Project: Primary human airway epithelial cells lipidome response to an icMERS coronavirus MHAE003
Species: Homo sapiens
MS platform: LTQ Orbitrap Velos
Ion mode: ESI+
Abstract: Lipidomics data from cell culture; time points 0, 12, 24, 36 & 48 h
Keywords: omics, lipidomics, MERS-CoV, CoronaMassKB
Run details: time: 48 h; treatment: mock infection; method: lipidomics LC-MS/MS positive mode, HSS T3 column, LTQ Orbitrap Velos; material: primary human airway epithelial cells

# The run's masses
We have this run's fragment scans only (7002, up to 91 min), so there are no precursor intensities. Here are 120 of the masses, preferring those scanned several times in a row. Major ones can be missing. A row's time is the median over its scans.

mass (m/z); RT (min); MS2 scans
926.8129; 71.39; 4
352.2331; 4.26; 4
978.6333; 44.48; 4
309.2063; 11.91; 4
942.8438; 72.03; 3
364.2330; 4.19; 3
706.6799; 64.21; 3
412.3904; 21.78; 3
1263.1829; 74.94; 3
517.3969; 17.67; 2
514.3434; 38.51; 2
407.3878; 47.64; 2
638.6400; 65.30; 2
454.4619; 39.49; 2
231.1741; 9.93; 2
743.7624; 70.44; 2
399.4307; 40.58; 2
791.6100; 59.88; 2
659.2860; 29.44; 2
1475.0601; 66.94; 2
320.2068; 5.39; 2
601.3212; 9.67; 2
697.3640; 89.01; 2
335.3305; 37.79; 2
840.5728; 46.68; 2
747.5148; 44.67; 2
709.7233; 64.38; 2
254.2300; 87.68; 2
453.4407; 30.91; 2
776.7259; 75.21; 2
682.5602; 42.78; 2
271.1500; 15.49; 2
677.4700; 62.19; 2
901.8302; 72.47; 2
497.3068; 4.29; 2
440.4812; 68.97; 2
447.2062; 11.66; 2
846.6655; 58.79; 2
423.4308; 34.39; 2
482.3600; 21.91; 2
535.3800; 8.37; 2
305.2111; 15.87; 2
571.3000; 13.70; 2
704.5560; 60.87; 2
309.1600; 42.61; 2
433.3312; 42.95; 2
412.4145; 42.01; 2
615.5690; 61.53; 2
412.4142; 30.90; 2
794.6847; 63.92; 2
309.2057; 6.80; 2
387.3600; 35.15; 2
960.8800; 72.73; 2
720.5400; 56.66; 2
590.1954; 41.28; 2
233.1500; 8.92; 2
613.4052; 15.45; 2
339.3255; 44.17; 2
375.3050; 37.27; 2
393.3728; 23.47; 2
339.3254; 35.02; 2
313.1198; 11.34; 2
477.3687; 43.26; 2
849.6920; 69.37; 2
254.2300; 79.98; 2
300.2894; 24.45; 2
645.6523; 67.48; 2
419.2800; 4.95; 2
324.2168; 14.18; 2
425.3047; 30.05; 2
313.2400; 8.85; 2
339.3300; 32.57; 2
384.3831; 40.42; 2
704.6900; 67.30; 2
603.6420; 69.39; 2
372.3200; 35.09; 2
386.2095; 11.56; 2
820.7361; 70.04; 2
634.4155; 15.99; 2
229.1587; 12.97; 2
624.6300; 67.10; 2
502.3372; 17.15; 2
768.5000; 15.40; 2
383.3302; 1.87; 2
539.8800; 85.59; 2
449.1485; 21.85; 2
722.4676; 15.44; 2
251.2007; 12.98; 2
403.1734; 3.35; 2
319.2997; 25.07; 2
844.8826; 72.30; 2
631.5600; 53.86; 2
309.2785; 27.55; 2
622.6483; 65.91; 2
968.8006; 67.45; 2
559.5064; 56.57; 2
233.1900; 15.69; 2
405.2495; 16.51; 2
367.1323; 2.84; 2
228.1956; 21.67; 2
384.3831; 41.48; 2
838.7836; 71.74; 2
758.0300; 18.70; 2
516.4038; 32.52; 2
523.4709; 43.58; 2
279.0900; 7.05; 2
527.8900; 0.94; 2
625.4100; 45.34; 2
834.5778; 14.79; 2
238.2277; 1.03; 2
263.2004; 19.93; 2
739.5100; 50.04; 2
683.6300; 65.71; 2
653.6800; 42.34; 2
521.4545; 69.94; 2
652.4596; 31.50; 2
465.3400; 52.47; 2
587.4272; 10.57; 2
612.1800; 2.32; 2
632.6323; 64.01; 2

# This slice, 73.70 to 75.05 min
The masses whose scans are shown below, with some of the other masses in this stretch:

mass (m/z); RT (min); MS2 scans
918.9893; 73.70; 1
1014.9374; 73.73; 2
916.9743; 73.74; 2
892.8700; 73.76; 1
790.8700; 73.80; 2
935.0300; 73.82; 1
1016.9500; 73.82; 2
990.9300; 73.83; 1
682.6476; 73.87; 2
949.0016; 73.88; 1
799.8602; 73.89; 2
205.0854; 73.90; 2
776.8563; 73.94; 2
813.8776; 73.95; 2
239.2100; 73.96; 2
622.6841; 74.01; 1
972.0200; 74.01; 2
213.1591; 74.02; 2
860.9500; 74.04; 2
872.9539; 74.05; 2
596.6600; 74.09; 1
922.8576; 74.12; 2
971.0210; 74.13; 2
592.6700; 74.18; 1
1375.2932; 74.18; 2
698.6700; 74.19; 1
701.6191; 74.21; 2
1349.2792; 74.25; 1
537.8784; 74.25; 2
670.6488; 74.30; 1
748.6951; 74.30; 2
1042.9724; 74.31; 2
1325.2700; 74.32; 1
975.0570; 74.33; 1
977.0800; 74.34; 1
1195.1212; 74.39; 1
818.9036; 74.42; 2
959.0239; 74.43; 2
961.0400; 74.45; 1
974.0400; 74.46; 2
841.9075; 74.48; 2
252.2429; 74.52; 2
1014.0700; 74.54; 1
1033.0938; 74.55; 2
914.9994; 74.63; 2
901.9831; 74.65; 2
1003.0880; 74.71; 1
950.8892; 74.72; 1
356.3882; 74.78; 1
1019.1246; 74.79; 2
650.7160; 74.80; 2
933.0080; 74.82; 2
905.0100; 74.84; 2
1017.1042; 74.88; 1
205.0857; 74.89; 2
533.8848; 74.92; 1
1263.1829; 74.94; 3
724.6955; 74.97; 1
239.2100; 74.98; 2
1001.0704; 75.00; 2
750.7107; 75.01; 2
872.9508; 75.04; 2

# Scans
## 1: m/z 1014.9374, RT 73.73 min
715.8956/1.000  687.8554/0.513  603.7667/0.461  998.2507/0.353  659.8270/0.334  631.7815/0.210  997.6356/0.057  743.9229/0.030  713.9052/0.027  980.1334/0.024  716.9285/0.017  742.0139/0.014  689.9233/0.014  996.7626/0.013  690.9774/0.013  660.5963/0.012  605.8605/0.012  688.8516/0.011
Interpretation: Tentative composition C65H124NO6+. A better scan would help confirm this.

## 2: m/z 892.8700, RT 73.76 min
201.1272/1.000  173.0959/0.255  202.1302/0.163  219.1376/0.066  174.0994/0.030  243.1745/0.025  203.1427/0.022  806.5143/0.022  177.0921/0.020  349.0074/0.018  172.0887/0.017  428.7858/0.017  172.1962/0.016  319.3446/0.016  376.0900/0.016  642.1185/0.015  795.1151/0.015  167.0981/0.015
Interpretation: Tentative composition C57H114NO5+.
Assigned peaks:
- 173.0959 C12H13O+
- 201.1272 C14H17O+
- 219.1376 C14H19O2+

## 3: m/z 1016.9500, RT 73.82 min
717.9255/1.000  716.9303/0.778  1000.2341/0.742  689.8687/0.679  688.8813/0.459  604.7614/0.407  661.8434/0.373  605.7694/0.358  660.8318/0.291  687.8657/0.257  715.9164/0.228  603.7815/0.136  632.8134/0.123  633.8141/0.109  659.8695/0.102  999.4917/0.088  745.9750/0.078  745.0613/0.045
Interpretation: Tentative composition C65H124NO6+. The selected precursor is its M+2 isotope peak.

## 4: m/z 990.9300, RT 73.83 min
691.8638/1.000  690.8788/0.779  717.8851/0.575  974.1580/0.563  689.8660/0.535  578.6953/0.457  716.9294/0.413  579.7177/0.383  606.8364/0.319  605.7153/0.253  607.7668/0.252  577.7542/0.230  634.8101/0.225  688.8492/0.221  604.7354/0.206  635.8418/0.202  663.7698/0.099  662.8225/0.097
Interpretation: Tentative composition C63H122NO6+. The selected precursor is its M+2 isotope peak.

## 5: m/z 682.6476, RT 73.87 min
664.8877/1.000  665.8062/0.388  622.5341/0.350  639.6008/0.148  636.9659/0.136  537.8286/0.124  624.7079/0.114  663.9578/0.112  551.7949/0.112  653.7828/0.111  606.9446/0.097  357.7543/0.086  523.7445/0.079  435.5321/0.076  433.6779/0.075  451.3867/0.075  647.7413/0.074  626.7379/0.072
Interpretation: Tentative composition C46H84NO2+. A better scan would help confirm this.

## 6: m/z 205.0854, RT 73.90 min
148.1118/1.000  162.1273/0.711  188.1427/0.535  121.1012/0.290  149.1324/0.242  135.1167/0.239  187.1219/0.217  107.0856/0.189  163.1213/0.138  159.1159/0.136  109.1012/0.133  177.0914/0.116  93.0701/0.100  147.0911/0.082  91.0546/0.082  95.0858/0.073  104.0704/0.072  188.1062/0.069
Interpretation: Tentative composition C12H13O3+. This spectrum alone may not be enough to confirm it.

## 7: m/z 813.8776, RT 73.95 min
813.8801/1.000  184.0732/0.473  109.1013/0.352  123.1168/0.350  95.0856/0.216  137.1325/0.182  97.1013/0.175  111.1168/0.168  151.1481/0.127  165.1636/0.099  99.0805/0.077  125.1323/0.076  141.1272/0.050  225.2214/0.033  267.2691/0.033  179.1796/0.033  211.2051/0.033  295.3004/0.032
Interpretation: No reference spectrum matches. Formula: undetermined. Small ions: 165.1636 C12H21+, 151.1481 C11H19+, 137.1325 C10H17+, 125.1323 C9H17+, 123.1168 C9H15+, 111.1168 C8H15+, 109.1013 C8H13+, 97.1013 C7H13+, 95.0856 C7H11+.

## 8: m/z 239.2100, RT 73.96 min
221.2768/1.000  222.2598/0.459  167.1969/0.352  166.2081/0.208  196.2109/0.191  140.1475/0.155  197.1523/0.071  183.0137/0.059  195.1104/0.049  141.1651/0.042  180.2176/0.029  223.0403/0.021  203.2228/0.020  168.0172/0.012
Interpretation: The ion is C14H27N2O+. A better scan would help confirm this. Some main peaks are unassigned, so the spectrum may be mixed.

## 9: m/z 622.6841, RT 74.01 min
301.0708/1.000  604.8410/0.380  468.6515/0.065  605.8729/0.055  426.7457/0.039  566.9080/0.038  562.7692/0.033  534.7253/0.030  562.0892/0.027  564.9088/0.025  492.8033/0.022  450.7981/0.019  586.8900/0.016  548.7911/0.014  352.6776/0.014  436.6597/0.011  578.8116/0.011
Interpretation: Tentative composition C42H88NO+. A better scan would help confirm this.

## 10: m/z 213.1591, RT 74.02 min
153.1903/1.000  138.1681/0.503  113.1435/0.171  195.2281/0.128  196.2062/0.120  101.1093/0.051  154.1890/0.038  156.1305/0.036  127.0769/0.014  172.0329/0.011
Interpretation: The ion is C11H21N2O2+. A better scan would help confirm this. Some main peaks are unassigned, so the spectrum may be mixed.

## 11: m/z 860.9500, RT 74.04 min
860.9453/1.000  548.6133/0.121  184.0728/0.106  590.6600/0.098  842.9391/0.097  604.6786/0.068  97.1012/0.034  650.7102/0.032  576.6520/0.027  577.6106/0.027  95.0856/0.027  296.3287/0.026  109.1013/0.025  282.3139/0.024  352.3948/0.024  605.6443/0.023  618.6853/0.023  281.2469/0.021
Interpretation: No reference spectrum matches. Formula: undetermined. Mass differences fit H2O to 842.9391. Small ions: 109.1013 C8H13+, 97.1012 C7H13+, 95.0856 C7H11+.

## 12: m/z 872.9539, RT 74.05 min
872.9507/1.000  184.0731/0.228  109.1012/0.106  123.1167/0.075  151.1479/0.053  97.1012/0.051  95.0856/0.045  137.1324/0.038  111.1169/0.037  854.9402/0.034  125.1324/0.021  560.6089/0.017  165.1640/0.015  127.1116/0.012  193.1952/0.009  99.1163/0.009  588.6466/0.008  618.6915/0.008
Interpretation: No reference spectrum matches. Formula: undetermined. Small ions: 165.1640 C12H21+, 151.1479 C11H19+, 137.1324 C10H17+, 125.1324 C9H17+, 123.1167 C9H15+, 111.1169 C8H15+, 109.1012 C8H13+, 97.1012 C7H13+, 95.0856 C7H11+.

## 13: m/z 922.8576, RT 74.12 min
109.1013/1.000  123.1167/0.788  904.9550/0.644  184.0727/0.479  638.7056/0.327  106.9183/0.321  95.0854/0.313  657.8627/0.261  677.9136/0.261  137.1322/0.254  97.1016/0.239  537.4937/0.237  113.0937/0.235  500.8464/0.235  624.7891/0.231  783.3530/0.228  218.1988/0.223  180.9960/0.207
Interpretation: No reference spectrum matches. Formula: undetermined. Small ions: 137.1322 C10H17+, 123.1167 C9H15+, 109.1013 C8H13+, 97.1016 C7H13+, 95.0854 C7H11+.

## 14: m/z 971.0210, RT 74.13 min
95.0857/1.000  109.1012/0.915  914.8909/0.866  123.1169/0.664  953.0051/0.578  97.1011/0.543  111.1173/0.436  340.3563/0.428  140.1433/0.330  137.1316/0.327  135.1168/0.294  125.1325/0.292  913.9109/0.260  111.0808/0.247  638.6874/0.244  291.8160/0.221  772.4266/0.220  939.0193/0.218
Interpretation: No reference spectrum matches. Formula: undetermined. Small ions: 140.1433 C9H18N+, 135.1168 C10H15+, 125.1325 C9H17+, 123.1169 C9H15+, 111.1173 C8H15+, 111.0808 C7H11O+, 109.1012 C8H13+, 97.1011 C7H13+, 95.0857 C7H11+.

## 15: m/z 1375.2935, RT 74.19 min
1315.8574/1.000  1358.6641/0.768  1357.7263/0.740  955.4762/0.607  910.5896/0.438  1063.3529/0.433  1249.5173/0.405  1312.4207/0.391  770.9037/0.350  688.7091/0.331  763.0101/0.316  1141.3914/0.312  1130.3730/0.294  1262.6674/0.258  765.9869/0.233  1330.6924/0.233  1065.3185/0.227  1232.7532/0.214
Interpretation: Tentative composition C94H168NO4+. Another ion of the same compound would help confirm this. Some main peaks are unassigned, so the spectrum may be mixed.

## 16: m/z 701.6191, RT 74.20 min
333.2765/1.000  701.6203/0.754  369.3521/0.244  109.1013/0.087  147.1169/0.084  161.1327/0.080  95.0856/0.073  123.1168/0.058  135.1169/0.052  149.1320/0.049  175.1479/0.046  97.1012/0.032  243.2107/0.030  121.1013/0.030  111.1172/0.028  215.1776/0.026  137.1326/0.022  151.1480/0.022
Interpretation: Tentatively the lipid CE 20:1 (C47H82O2, [M+Na]+).
Assigned peaks:
- 95.0856 C7H11+
- 109.1013 C8H13+
- 123.1168 C9H15+
- 135.1169 C10H15+
- 147.1169 C11H15+
- 149.1320 C11H17+
- 161.1327 C12H17+
- 175.1479 C13H19+
- 369.3521 C27H45+
- 701.6203 C47H82NaO2+ precursor

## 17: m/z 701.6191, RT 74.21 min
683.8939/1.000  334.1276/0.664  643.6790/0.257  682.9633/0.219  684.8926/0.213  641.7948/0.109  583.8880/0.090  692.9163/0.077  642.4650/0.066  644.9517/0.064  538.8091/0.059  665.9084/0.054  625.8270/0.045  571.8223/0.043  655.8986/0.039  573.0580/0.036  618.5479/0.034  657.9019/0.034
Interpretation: Tentative composition C47H82NaO2+. Another ion of the same compound would help confirm this.

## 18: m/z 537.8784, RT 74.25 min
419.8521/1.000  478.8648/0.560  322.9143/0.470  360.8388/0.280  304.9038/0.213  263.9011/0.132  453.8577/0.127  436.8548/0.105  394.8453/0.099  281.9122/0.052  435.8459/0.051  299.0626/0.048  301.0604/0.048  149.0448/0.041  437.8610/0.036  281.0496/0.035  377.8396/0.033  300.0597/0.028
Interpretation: Likely inorganic or metal-containing ion.

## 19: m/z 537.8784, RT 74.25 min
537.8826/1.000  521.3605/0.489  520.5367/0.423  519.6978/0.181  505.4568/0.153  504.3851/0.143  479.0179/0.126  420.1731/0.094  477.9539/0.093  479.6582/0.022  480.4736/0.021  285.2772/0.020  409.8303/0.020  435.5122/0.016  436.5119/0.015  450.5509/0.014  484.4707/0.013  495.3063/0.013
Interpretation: Likely inorganic or metal-containing ion. A better scan would help confirm this.

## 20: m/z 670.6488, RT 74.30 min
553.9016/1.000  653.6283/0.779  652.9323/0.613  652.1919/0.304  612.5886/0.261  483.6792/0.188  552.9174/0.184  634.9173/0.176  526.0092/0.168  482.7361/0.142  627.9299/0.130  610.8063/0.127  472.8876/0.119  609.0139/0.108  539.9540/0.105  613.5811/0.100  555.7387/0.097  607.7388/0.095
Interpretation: Tentative composition C45H84NO2+.

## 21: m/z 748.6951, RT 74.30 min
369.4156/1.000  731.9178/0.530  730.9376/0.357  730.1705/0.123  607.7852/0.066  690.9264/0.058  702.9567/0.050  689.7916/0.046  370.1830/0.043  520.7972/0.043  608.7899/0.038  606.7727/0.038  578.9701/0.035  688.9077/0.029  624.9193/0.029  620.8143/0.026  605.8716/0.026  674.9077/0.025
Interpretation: Tentative composition C51H90NO2+.

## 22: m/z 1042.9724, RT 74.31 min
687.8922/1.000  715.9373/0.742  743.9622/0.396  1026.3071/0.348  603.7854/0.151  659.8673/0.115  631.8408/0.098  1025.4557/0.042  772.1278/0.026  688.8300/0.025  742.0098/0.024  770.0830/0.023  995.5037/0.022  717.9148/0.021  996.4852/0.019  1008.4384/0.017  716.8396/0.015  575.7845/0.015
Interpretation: Tentative composition C67H128NO6+.

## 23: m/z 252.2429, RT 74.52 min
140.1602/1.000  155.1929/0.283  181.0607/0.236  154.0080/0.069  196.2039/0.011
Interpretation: The ion is C15H30N3+. A better scan would help confirm this. Some main peaks are unassigned, so the spectrum may be mixed.

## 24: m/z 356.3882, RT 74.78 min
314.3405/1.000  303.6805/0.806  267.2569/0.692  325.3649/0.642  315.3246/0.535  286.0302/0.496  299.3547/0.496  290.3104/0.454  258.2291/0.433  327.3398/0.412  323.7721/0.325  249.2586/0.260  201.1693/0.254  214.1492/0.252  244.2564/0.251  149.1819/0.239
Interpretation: Tentative composition C23H50NO+. Some main peaks are unassigned, so the spectrum may be mixed.

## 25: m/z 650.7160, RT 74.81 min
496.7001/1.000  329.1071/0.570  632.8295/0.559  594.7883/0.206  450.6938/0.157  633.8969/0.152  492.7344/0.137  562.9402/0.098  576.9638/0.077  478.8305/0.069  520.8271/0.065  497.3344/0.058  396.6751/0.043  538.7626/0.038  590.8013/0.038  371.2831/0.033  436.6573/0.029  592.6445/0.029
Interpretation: The ion is C44H92NO+. A better scan would help confirm this.

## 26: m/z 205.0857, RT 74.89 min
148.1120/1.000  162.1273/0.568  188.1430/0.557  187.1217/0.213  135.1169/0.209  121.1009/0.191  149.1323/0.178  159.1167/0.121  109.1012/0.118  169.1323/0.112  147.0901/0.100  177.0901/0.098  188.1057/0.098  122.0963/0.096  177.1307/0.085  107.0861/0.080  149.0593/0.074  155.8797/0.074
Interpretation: Tentative composition C12H13O3+. A better scan would help confirm this.

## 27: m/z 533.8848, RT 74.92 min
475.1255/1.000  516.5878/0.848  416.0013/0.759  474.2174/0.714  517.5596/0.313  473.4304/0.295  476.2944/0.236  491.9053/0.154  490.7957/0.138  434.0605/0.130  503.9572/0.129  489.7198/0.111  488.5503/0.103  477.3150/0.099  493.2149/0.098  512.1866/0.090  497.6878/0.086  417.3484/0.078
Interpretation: Likely inorganic or metal-containing ion. A better scan would help confirm this.

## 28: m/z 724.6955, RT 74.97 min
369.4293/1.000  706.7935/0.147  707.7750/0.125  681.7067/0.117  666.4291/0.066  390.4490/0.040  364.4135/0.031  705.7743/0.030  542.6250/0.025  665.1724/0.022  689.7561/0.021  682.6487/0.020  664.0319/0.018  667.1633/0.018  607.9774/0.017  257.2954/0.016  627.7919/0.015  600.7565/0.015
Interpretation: Tentative composition C49H90NO2+. A better scan would help confirm this. Some main peaks are unassigned, so the spectrum may be mixed.

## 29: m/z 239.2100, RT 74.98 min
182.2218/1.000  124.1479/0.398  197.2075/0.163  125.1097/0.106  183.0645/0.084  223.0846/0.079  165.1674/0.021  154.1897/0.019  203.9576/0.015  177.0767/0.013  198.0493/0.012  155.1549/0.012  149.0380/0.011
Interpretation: The ion is C14H27N2O+. A better scan would help confirm this. Some main peaks are unassigned, so the spectrum may be mixed.

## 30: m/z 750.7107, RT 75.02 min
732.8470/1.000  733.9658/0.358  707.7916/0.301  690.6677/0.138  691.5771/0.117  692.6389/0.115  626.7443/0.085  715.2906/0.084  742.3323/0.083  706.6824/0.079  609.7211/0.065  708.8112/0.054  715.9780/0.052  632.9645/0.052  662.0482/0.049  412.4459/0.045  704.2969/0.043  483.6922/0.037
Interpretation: Tentative composition C51H92NO2+.

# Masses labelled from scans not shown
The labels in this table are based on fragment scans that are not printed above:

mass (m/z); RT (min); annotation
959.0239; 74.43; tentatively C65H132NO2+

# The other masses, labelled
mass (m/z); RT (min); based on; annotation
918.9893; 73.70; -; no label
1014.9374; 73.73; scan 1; tentatively C65H124NO6+
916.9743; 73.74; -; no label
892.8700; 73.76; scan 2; tentatively C57H114NO5+
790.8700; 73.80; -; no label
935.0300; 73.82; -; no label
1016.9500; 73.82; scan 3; perhaps an isotope peak of C65H124NO6+
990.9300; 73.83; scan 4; perhaps an isotope peak of C63H122NO6+
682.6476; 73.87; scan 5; tentatively C46H84NO2+
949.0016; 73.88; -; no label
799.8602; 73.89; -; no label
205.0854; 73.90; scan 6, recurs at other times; tentatively C12H13O3+ (perhaps background, or a peak's tail)
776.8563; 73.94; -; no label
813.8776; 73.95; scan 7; no label
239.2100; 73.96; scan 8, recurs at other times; probably C14H27N2O+ (the spectrum may be mixed) (perhaps background, or a peak's tail)
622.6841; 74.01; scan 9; tentatively C42H88NO+
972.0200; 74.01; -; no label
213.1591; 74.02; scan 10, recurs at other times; probably C11H21N2O2+ (the spectrum may be mixed) (perhaps background, or a peak's tail)
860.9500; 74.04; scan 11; no label
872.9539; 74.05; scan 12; no label
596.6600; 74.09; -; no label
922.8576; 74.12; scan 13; no label
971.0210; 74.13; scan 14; no label
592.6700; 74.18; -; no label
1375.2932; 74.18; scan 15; tentatively C94H168NO4+ (the spectrum may be mixed)
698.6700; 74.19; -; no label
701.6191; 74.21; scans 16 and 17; tentatively CE 20:1, C47H82O2 [M+Na]+
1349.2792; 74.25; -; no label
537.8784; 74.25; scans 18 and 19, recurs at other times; probably an inorganic or metal-containing ion (perhaps background, or a peak's tail)
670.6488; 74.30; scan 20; tentatively C45H84NO2+
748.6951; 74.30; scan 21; tentatively C51H90NO2+
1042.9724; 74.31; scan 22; tentatively C67H128NO6+
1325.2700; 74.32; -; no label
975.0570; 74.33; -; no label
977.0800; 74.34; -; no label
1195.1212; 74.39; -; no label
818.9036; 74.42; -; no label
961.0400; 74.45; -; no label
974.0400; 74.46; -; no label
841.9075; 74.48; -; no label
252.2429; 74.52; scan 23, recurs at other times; probably C15H30N3+ (the spectrum may be mixed) (perhaps background, or a peak's tail)
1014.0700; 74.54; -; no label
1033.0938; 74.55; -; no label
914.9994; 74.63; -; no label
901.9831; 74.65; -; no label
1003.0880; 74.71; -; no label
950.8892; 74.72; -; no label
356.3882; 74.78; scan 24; tentatively C23H50NO+ (the spectrum may be mixed)
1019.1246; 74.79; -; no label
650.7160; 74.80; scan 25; probably C44H92NO+
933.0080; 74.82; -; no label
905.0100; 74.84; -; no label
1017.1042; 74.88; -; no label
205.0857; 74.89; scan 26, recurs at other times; tentatively C12H13O3+ (perhaps background, or a peak's tail)
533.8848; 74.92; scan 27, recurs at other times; probably an inorganic or metal-containing ion (perhaps background, or a peak's tail)
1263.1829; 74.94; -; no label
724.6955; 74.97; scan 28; tentatively C49H90NO2+ (the spectrum may be mixed)
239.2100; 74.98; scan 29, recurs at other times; probably C14H27N2O+ (the spectrum may be mixed) (perhaps background, or a peak's tail)
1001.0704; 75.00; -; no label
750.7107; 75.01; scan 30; tentatively C51H92NO2+
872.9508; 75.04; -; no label